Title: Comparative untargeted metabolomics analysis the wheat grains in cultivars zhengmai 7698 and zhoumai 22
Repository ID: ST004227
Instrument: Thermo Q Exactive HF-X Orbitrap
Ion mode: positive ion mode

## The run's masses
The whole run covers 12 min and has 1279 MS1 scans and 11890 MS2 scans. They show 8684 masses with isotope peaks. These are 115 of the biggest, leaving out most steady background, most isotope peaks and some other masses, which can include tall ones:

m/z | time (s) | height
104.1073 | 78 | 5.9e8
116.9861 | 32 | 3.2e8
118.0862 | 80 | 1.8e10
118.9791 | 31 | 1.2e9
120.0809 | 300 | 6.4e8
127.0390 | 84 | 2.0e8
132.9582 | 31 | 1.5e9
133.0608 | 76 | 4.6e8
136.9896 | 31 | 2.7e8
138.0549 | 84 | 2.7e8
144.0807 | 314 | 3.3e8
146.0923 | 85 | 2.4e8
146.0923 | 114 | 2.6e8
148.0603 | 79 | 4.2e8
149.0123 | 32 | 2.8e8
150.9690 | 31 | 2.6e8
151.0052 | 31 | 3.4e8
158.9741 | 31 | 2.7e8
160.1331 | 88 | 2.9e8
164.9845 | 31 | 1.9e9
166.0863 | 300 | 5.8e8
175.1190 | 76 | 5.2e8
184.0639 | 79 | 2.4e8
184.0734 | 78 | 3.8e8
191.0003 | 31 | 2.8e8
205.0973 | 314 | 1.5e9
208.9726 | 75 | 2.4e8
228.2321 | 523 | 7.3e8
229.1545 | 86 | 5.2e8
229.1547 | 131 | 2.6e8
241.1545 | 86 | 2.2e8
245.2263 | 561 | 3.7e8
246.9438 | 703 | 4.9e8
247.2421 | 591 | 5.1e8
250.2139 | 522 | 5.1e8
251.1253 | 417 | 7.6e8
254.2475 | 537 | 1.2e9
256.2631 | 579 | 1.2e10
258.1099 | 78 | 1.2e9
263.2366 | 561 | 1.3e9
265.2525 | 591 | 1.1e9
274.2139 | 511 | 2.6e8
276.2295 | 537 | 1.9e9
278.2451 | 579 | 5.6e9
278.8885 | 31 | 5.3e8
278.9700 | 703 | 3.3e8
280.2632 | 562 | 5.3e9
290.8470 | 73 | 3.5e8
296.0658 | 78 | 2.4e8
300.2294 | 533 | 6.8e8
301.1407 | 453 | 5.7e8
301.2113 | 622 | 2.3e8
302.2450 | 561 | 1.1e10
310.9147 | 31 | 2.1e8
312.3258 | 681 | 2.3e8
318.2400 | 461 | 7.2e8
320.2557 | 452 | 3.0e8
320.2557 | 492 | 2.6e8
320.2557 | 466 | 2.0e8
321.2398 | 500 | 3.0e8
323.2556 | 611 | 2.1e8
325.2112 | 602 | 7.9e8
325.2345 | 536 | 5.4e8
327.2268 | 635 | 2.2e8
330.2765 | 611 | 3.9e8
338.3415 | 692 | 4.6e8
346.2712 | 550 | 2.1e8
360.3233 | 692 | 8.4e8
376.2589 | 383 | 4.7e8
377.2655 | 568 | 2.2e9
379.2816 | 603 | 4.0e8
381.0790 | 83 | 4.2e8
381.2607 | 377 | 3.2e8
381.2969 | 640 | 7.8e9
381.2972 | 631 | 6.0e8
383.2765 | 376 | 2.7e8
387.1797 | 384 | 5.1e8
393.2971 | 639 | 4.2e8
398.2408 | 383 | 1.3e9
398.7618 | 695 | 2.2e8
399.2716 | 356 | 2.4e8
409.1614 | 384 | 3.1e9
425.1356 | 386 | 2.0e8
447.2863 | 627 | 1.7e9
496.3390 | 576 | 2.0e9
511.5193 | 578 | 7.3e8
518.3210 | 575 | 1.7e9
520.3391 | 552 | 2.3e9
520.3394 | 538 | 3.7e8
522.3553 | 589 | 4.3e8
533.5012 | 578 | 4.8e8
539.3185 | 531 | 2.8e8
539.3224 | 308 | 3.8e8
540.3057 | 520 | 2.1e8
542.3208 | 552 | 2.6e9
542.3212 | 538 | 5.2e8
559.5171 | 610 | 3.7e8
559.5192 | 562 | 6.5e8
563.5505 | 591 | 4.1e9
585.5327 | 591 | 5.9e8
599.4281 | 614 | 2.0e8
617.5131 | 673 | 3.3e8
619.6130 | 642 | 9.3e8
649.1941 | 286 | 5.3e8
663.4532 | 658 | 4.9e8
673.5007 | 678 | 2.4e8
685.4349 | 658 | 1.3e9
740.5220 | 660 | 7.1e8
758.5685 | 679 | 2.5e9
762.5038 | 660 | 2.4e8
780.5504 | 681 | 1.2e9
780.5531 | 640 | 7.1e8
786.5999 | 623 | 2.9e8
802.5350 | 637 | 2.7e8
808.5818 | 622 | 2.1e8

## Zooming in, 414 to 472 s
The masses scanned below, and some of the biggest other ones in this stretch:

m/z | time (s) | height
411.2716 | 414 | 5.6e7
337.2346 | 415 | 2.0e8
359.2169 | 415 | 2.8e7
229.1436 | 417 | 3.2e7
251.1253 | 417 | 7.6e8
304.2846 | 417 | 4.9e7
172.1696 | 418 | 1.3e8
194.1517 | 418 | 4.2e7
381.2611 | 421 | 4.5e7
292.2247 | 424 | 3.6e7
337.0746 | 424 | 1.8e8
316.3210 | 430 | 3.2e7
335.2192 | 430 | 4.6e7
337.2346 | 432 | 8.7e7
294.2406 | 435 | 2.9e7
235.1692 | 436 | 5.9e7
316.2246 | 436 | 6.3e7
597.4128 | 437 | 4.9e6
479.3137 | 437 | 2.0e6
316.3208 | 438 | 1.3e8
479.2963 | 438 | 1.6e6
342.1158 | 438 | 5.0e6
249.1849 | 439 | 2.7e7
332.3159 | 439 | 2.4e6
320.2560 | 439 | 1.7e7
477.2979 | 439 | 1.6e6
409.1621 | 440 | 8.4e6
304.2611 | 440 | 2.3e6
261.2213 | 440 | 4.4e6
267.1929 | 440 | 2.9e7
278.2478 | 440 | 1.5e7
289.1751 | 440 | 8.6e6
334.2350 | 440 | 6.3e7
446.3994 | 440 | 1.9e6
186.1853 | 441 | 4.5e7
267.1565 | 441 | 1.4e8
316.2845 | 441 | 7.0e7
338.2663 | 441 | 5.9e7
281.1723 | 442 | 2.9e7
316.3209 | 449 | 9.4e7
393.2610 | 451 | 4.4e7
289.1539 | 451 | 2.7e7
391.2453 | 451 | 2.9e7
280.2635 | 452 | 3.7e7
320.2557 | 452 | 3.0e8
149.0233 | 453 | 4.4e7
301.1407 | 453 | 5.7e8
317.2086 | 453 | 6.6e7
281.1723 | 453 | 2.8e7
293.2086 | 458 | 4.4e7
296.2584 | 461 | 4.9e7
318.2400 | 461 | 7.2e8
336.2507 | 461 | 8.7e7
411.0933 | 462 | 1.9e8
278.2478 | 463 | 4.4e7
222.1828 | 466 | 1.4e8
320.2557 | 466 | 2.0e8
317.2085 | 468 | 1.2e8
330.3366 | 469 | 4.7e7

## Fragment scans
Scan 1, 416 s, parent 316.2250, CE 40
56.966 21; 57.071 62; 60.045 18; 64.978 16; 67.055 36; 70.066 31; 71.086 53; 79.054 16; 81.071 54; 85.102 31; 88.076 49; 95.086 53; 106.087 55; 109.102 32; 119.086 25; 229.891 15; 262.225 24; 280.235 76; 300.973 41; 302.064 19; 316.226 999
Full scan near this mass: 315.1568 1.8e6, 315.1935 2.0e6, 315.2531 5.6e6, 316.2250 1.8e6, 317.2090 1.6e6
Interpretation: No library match. Formula: undetermined. Low-mass fragments fit 119.086 C9H11+, 109.102 C8H13+, 106.087 C4H12NO2+, 95.086 C7H11+, 88.076 C4H10NO+, 85.102 C6H13+, 81.071 C6H9+, 79.054 C6H7+, 71.086 C5H11+, 70.066 C4H8N+, 67.055 C5H7+, 57.071 C4H9+. Commonly read as 70.066 (proline immonium), though other structures fit. The spectrum may be mixed.

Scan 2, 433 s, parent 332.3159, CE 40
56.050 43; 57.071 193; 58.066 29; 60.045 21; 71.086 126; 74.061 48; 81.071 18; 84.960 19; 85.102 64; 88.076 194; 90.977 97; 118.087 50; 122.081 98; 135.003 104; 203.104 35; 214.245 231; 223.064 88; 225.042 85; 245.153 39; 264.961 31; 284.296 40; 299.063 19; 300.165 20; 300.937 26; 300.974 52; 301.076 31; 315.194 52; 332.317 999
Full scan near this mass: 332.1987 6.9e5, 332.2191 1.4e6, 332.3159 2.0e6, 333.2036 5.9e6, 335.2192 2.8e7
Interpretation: Ion formula probably C19H42NO3+. The spectrum may be mixed.
Peak formulas, by exact mass:
56.050 C3H6N+
57.071 C4H9+
58.066 C3H8N+
60.045 C2H6NO+
71.086 C5H11+
74.061 C3H8NO+
81.071 C6H9+
85.102 C6H13+
88.076 C4H10NO+
118.087 C5H12NO2+
122.081 C4H12NO3+
284.296 C18H38NO+ (CH4O2 lost)
332.317 C19H42NO3+ precursor

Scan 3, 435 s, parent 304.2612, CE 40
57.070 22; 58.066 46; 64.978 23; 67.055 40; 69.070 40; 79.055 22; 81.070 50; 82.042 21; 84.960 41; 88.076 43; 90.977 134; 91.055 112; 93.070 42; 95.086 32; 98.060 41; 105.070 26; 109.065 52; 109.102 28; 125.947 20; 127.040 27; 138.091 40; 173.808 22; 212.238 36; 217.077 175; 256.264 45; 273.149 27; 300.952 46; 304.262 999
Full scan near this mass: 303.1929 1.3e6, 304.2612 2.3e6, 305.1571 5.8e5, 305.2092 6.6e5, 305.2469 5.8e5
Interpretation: The ion is C18H35NNaO+. Likely class: Fatty Acyls. Another ion of the same compound would help confirm this.
Peak formulas, by exact mass:
57.070 C4H9+
58.066 C3H8N+
67.055 C5H7+
69.070 C5H9+
79.055 C6H7+
81.070 C6H9+
88.076 C4H10NO+
91.055 C7H7+
93.070 C7H9+
95.086 C7H11+
98.060 C5H8NO+
105.070 C8H9+
109.065 C7H9O+
109.102 C8H13+
212.238 C14H30N+ (C4H5NaO lost)
256.264 C16H34NO+ (C2HNa lost)
304.262 C18H35NNaO+ precursor

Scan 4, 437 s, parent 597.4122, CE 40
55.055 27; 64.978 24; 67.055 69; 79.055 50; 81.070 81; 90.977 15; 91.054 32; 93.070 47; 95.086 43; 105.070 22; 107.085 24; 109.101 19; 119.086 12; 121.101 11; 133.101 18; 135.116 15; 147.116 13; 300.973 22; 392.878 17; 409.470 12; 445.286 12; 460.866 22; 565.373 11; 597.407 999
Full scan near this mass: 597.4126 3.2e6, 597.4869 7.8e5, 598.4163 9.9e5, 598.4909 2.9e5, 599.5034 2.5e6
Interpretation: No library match. Formula: undetermined. Low-mass fragments fit 121.101 C9H13+, 119.086 C9H11+, 109.101 C8H13+, 107.085 C8H11+, 105.070 C8H9+, 95.086 C7H11+, 93.070 C7H9+, 91.054 C7H7+, 81.070 C6H9+, 79.055 C6H7+, 67.055 C5H7+, 55.055 C4H7+. Commonly read as 91.054 (benzyl or tropylium), though other structures fit.

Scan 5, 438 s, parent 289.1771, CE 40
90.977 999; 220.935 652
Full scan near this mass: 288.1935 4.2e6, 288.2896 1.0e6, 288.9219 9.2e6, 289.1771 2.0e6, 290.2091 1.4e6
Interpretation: Ion formula probably C16H26NaO3+. Another ion of the same compound would help confirm this. Much of the strong signal is not assigned to this ion. The spectrum may be mixed.

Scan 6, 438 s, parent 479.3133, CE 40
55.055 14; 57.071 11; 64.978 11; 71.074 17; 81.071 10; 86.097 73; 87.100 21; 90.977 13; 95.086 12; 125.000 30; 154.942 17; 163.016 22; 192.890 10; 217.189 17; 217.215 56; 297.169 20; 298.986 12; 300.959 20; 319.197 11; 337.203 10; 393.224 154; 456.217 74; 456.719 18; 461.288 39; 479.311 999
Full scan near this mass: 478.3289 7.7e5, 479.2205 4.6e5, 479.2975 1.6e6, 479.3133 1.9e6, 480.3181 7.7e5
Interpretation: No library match. Formula: undetermined. Low-mass fragments fit 95.086 C7H11+, 86.097 C5H12N+, 81.071 C6H9+, 57.071 C4H9+, 55.055 C4H7+. Commonly read as 86.097 (leucine or isoleucine immonium), though other structures fit. The spectrum may be mixed.

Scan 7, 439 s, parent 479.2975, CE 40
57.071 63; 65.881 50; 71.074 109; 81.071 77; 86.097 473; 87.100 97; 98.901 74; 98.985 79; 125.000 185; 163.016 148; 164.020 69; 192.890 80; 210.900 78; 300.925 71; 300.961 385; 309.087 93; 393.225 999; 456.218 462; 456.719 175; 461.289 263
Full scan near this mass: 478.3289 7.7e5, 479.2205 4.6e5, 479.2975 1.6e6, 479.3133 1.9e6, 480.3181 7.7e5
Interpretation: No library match. Formula: undetermined. Low-mass fragments fit 86.097 C5H12N+, 81.071 C6H9+, 57.071 C4H9+. Commonly read as 86.097 (leucine or isoleucine immonium), though other structures fit. The spectrum may be mixed.

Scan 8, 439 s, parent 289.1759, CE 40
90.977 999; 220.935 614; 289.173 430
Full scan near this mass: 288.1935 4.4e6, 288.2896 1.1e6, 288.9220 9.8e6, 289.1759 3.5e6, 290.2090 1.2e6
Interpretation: Reads as inorganic or metal-containing ion. A better scan would help confirm this. The spectrum may be mixed.

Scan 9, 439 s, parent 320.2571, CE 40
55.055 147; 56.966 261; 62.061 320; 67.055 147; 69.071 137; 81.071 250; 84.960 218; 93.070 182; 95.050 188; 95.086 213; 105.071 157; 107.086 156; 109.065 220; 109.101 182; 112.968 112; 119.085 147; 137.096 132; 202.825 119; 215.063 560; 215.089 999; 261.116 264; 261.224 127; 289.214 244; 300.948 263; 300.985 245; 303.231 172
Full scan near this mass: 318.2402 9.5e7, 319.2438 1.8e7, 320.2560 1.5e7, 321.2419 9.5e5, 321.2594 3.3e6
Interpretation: The ion is C18H35NNaO2+. Another ion of the same compound would help confirm this.

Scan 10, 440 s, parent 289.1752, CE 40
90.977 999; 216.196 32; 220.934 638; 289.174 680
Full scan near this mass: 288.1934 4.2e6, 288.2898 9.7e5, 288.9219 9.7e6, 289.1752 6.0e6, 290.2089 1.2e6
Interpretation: Reads as inorganic or metal-containing ion. A better scan would help confirm this. The spectrum may be mixed.

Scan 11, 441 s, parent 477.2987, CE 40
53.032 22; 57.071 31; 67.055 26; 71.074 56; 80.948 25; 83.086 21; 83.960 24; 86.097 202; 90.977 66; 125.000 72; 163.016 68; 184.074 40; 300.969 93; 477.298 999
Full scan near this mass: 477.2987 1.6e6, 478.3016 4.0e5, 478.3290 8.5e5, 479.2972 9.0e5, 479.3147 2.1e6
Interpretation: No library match. Formula: undetermined. Low-mass fragments fit 86.097 C5H12N+, 83.086 C6H11+, 67.055 C5H7+, 57.071 C4H9+.

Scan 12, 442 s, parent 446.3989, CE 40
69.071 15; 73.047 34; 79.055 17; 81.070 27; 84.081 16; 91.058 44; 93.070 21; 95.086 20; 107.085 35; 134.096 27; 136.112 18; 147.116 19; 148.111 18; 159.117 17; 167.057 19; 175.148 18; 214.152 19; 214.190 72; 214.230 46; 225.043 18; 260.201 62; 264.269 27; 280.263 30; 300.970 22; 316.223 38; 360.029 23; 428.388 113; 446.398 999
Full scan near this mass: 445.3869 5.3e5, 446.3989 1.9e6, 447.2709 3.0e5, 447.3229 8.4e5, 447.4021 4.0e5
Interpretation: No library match. Formula: undetermined. Neutral losses: H2O to 428.388. Low-mass fragments fit 159.117 C12H15+, 136.112 C9H14N+, 107.085 C8H11+, 95.086 C7H11+, 93.070 C7H9+, 84.081 C5H10N+, 81.070 C6H9+, 79.055 C6H7+, 69.071 C5H9+.

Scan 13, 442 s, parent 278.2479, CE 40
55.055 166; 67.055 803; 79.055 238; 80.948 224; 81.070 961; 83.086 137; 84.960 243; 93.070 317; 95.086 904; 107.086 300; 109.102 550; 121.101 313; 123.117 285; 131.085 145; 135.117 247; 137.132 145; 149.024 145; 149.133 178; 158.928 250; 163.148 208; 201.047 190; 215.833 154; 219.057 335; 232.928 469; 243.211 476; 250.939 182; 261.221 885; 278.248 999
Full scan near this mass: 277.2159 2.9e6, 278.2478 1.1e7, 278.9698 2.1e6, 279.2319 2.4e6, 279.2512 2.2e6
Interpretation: The ion is C18H32NO+.
Peak formulas, by exact mass:
55.055 C4H7+
67.055 C5H7+
79.055 C6H7+
81.070 C6H9+
83.086 C6H11+
93.070 C7H9+
95.086 C7H11+
107.086 C8H11+
109.102 C8H13+
121.101 C9H13+
123.117 C9H15+
131.085 C10H11+
135.117 C10H15+
137.132 C10H17+
149.133 C11H17+
163.148 C12H19+
243.211 C18H27+ (H2O + NH3 lost)
261.221 C18H29O+ (NH3 lost)
278.248 C18H32NO+ precursor

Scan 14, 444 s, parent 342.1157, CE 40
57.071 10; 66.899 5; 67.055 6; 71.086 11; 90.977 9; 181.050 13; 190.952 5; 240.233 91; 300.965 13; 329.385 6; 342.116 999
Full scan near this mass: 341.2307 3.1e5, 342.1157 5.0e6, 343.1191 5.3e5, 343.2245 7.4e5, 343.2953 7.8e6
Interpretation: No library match. Formula: undetermined. Low-mass fragments fit 71.086 C5H11+, 67.055 C5H7+, 57.071 C4H9+.

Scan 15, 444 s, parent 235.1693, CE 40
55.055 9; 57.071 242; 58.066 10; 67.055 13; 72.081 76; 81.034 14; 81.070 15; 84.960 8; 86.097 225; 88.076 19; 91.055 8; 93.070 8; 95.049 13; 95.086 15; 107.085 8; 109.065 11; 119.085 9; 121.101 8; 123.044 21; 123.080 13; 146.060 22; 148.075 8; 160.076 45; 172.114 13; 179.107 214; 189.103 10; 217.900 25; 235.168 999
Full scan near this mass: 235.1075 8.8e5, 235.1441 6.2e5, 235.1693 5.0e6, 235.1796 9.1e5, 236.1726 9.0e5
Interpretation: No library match. Formula: undetermined. Neutral losses: C4H8 to 179.107. Low-mass fragments fit 123.044 C7H7O2+, 95.086 C7H11+, 86.097 C5H12N+, 81.070 C6H9+, 81.034 C5H5O+, 72.081 C4H10N+, 67.055 C5H7+, 57.071 C4H9+. Commonly read as 86.097 (leucine or isoleucine immonium), though other structures fit.

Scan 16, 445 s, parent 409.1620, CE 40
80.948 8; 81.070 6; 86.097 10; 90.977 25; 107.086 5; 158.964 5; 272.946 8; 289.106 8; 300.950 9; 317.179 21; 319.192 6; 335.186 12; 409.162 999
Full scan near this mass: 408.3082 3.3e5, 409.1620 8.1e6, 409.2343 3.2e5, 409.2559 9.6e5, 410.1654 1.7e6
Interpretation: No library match. Formula: undetermined. Low-mass fragments fit 107.086 C8H11+, 86.097 C5H12N+, 81.070 C6H9+. Commonly read as 86.097 (leucine or isoleucine immonium), though other structures fit.

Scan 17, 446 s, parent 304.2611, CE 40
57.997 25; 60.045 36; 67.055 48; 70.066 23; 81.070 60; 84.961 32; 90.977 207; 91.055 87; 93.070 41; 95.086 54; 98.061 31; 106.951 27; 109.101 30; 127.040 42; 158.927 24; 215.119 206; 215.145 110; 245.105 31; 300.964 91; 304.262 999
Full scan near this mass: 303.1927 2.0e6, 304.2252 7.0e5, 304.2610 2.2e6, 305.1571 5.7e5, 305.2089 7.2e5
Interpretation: The ion is C18H35NNaO+. Another ion of the same compound would help confirm this.

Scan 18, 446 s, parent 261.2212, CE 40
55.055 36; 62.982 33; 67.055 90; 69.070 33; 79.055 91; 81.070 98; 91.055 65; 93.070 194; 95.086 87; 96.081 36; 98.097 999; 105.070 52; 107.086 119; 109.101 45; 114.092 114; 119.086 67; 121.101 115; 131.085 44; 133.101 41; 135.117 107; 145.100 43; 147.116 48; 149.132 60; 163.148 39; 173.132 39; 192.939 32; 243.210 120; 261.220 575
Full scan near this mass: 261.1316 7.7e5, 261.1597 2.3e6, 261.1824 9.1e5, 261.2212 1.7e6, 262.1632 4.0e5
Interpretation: The ion is C18H29O+. The spectrum may be mixed.

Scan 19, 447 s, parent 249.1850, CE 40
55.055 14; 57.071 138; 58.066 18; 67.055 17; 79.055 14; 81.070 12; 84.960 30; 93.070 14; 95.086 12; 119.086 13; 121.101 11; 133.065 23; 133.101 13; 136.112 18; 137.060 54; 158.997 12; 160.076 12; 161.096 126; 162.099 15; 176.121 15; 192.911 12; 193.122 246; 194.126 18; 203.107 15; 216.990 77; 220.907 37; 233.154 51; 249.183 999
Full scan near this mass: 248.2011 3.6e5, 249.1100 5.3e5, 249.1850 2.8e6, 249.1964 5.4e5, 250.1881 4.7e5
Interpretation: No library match. Ranked ion formulas (unconfirmed): C16H25O2+ 0.76. Under C16H25O2+: fragments: 233.154 C15H21O2+, 193.122 C12H17O2+, 161.096 C11H13O+, 137.060 C8H9O2+, 133.101 C10H13+, 133.065 C9H9O+, 121.101 C9H13+, 119.086 C9H11+, 95.086 C7H11+, 93.070 C7H9+, 81.070 C6H9+, 79.055 C6H7+, 67.055 C5H7+, 57.071 C4H9+, 55.055 C4H7+. Neutral losses: C4H8 to 193.122.

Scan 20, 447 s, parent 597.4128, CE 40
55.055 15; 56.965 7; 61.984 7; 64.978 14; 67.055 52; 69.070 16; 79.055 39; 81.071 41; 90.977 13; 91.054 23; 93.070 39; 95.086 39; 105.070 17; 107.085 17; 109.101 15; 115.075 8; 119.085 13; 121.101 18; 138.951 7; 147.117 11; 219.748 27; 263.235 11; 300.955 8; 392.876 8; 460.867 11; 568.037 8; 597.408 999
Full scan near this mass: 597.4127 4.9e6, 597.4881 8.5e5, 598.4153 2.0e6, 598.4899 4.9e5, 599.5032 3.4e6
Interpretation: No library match. Ranked ion formulas (unconfirmed): C30H62O9P+ 0.52; C35H58NaO6+ 0.12. The first would be C30H61O9P as [M+H]+. Under C30H62O9P+: peaks explained: 147.117 C11H15+, 121.101 C9H13+, 119.085 C9H11+, 115.075 C6H11O2+, 109.101 C8H13+, 107.085 C8H11+, 105.070 C8H9+, 95.086 C7H11+, 93.070 C7H9+, 91.054 C7H7+, 81.071 C6H9+, 79.055 C6H7+, 69.070 C5H9+, 67.055 C5H7+, 55.055 C4H7+.

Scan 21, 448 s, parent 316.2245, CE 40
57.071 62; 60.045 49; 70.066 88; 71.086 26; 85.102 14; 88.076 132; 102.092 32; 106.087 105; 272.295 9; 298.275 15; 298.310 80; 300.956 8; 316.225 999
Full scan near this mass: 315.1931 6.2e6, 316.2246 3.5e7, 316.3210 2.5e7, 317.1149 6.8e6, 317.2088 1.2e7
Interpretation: Tentatively the lipid FA 18:3;O amide (C18H31NO2, [M+Na]+). Another ion of the same compound would help confirm this.
Peak formulas, by exact mass:
57.071 C4H9+
60.045 C2H6NO+
70.066 C4H8N+
71.086 C5H11+
85.102 C6H13+
88.076 C4H10NO+
102.092 C5H12NO+
106.087 C4H12NO2+
316.225 C18H31NNaO2+ precursor

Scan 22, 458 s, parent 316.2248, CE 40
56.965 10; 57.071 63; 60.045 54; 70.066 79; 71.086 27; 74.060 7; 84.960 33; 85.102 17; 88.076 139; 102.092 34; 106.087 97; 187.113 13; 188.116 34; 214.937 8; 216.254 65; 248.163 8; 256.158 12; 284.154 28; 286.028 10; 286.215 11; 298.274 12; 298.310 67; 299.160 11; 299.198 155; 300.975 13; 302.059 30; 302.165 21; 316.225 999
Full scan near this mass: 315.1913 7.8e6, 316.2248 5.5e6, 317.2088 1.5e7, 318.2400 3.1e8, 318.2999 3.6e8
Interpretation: The ion is C18H31NNaO2+. Another ion of the same compound would help confirm this.
Peak formulas, by exact mass:
57.071 C4H9+
60.045 C2H6NO+
70.066 C4H8N+
71.086 C5H11+
74.060 C3H8NO+
85.102 C6H13+
88.076 C4H10NO+
102.092 C5H12NO+
106.087 C4H12NO2+
248.163 C13H23NNaO2+ (C5H8 lost)
286.215 C17H29NNaO+ (CH2O lost)
299.198 C18H28NaO2+ (NH3 lost)
316.225 C18H31NNaO2+ precursor

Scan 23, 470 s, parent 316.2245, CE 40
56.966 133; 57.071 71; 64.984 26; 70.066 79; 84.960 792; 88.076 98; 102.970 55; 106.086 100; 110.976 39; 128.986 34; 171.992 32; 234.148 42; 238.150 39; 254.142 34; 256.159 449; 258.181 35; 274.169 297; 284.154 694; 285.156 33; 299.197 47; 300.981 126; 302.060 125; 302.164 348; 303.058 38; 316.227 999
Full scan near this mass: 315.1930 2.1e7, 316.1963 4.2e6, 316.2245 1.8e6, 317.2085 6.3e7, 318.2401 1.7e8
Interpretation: The ion is C18H31NNaO2+. Another ion of the same compound would help confirm this. The spectrum may be mixed.

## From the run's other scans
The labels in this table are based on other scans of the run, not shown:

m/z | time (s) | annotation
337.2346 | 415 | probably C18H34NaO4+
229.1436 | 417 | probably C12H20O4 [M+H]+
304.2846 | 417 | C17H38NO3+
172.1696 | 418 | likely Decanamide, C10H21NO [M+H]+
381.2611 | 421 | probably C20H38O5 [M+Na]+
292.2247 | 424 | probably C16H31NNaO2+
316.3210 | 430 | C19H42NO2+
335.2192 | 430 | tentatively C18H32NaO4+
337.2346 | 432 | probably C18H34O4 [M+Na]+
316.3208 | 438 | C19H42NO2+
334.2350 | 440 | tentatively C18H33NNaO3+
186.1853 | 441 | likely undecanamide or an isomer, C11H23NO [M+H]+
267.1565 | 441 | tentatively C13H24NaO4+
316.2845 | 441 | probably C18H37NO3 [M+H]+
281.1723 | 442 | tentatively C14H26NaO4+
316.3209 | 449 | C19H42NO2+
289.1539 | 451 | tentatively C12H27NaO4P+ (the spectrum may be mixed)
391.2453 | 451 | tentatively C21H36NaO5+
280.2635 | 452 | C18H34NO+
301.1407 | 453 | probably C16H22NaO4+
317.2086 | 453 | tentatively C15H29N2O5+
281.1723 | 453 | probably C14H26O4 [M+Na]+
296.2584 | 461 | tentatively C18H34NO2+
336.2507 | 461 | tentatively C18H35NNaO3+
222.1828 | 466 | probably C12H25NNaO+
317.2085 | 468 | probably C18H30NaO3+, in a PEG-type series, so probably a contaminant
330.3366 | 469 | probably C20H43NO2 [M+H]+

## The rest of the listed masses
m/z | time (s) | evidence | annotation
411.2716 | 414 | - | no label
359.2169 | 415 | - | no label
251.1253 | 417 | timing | probably [M+Na]+ of the molecule that gives 229.1436 (C12H20O4)
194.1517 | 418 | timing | probably [M+Na]+ of the molecule that gives 172.1696 (likely Decanamide)
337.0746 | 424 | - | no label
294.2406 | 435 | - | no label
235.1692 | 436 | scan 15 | no label
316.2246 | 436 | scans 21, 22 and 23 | tentatively FA 18:3;O amide, C18H31NO2 [M+Na]+
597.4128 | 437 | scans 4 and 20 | no label
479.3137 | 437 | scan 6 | no label
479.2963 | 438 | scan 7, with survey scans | probably an isotope peak of 477.2979
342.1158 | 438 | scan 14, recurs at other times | no label (perhaps background, or a peak's tail)
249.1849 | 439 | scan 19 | no label
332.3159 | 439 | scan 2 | tentatively C19H42NO3+ (the spectrum may be mixed)
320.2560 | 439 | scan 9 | probably C18H35NNaO2+
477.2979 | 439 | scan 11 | no label
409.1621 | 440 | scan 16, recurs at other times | no label (perhaps background, or a peak's tail)
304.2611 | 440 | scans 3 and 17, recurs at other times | probably C18H35NNaO+ (perhaps background, or a peak's tail)
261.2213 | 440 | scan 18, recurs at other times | probably C18H29O+ (the spectrum may be mixed) (perhaps background, or a peak's tail)
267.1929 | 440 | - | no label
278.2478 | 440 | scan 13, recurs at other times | C18H32NO+ (perhaps background, or a peak's tail)
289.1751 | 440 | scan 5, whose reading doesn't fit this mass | no label
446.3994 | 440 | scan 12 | no label
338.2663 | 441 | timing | probably [M+Na]+ of the molecule that gives 316.2845 (C18H37NO3)
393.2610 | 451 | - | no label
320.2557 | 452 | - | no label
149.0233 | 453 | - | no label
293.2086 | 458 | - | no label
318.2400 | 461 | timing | probably [M+Na]+ of the molecule that gives 296.2584 (tentatively C18H33NO2)
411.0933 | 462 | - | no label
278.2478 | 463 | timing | probably [M+H-H2O]+ of the molecule that gives 296.2584 (tentatively C18H33NO2)
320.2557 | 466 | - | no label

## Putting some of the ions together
- At 417 s, 2 masses probably come from one molecule, C12H20O4: 229.1436 [M+H]+ and 251.1253 [M+Na]+.
- At 418 s, 2 masses probably come from one molecule, likely Decanamide (C10H21NO): 172.1696 [M+H]+ and 194.1517 [M+Na]+.
- At 441 s, 2 masses probably come from one molecule, C18H37NO3: 316.2845 [M+H]+ and 338.2663 [M+Na]+.
- At 461 s, 3 masses probably come from one molecule, C18H33NO2: 296.2584 [M+H]+, 318.2400 [M+Na]+ and 278.2478 [M+H-H2O]+.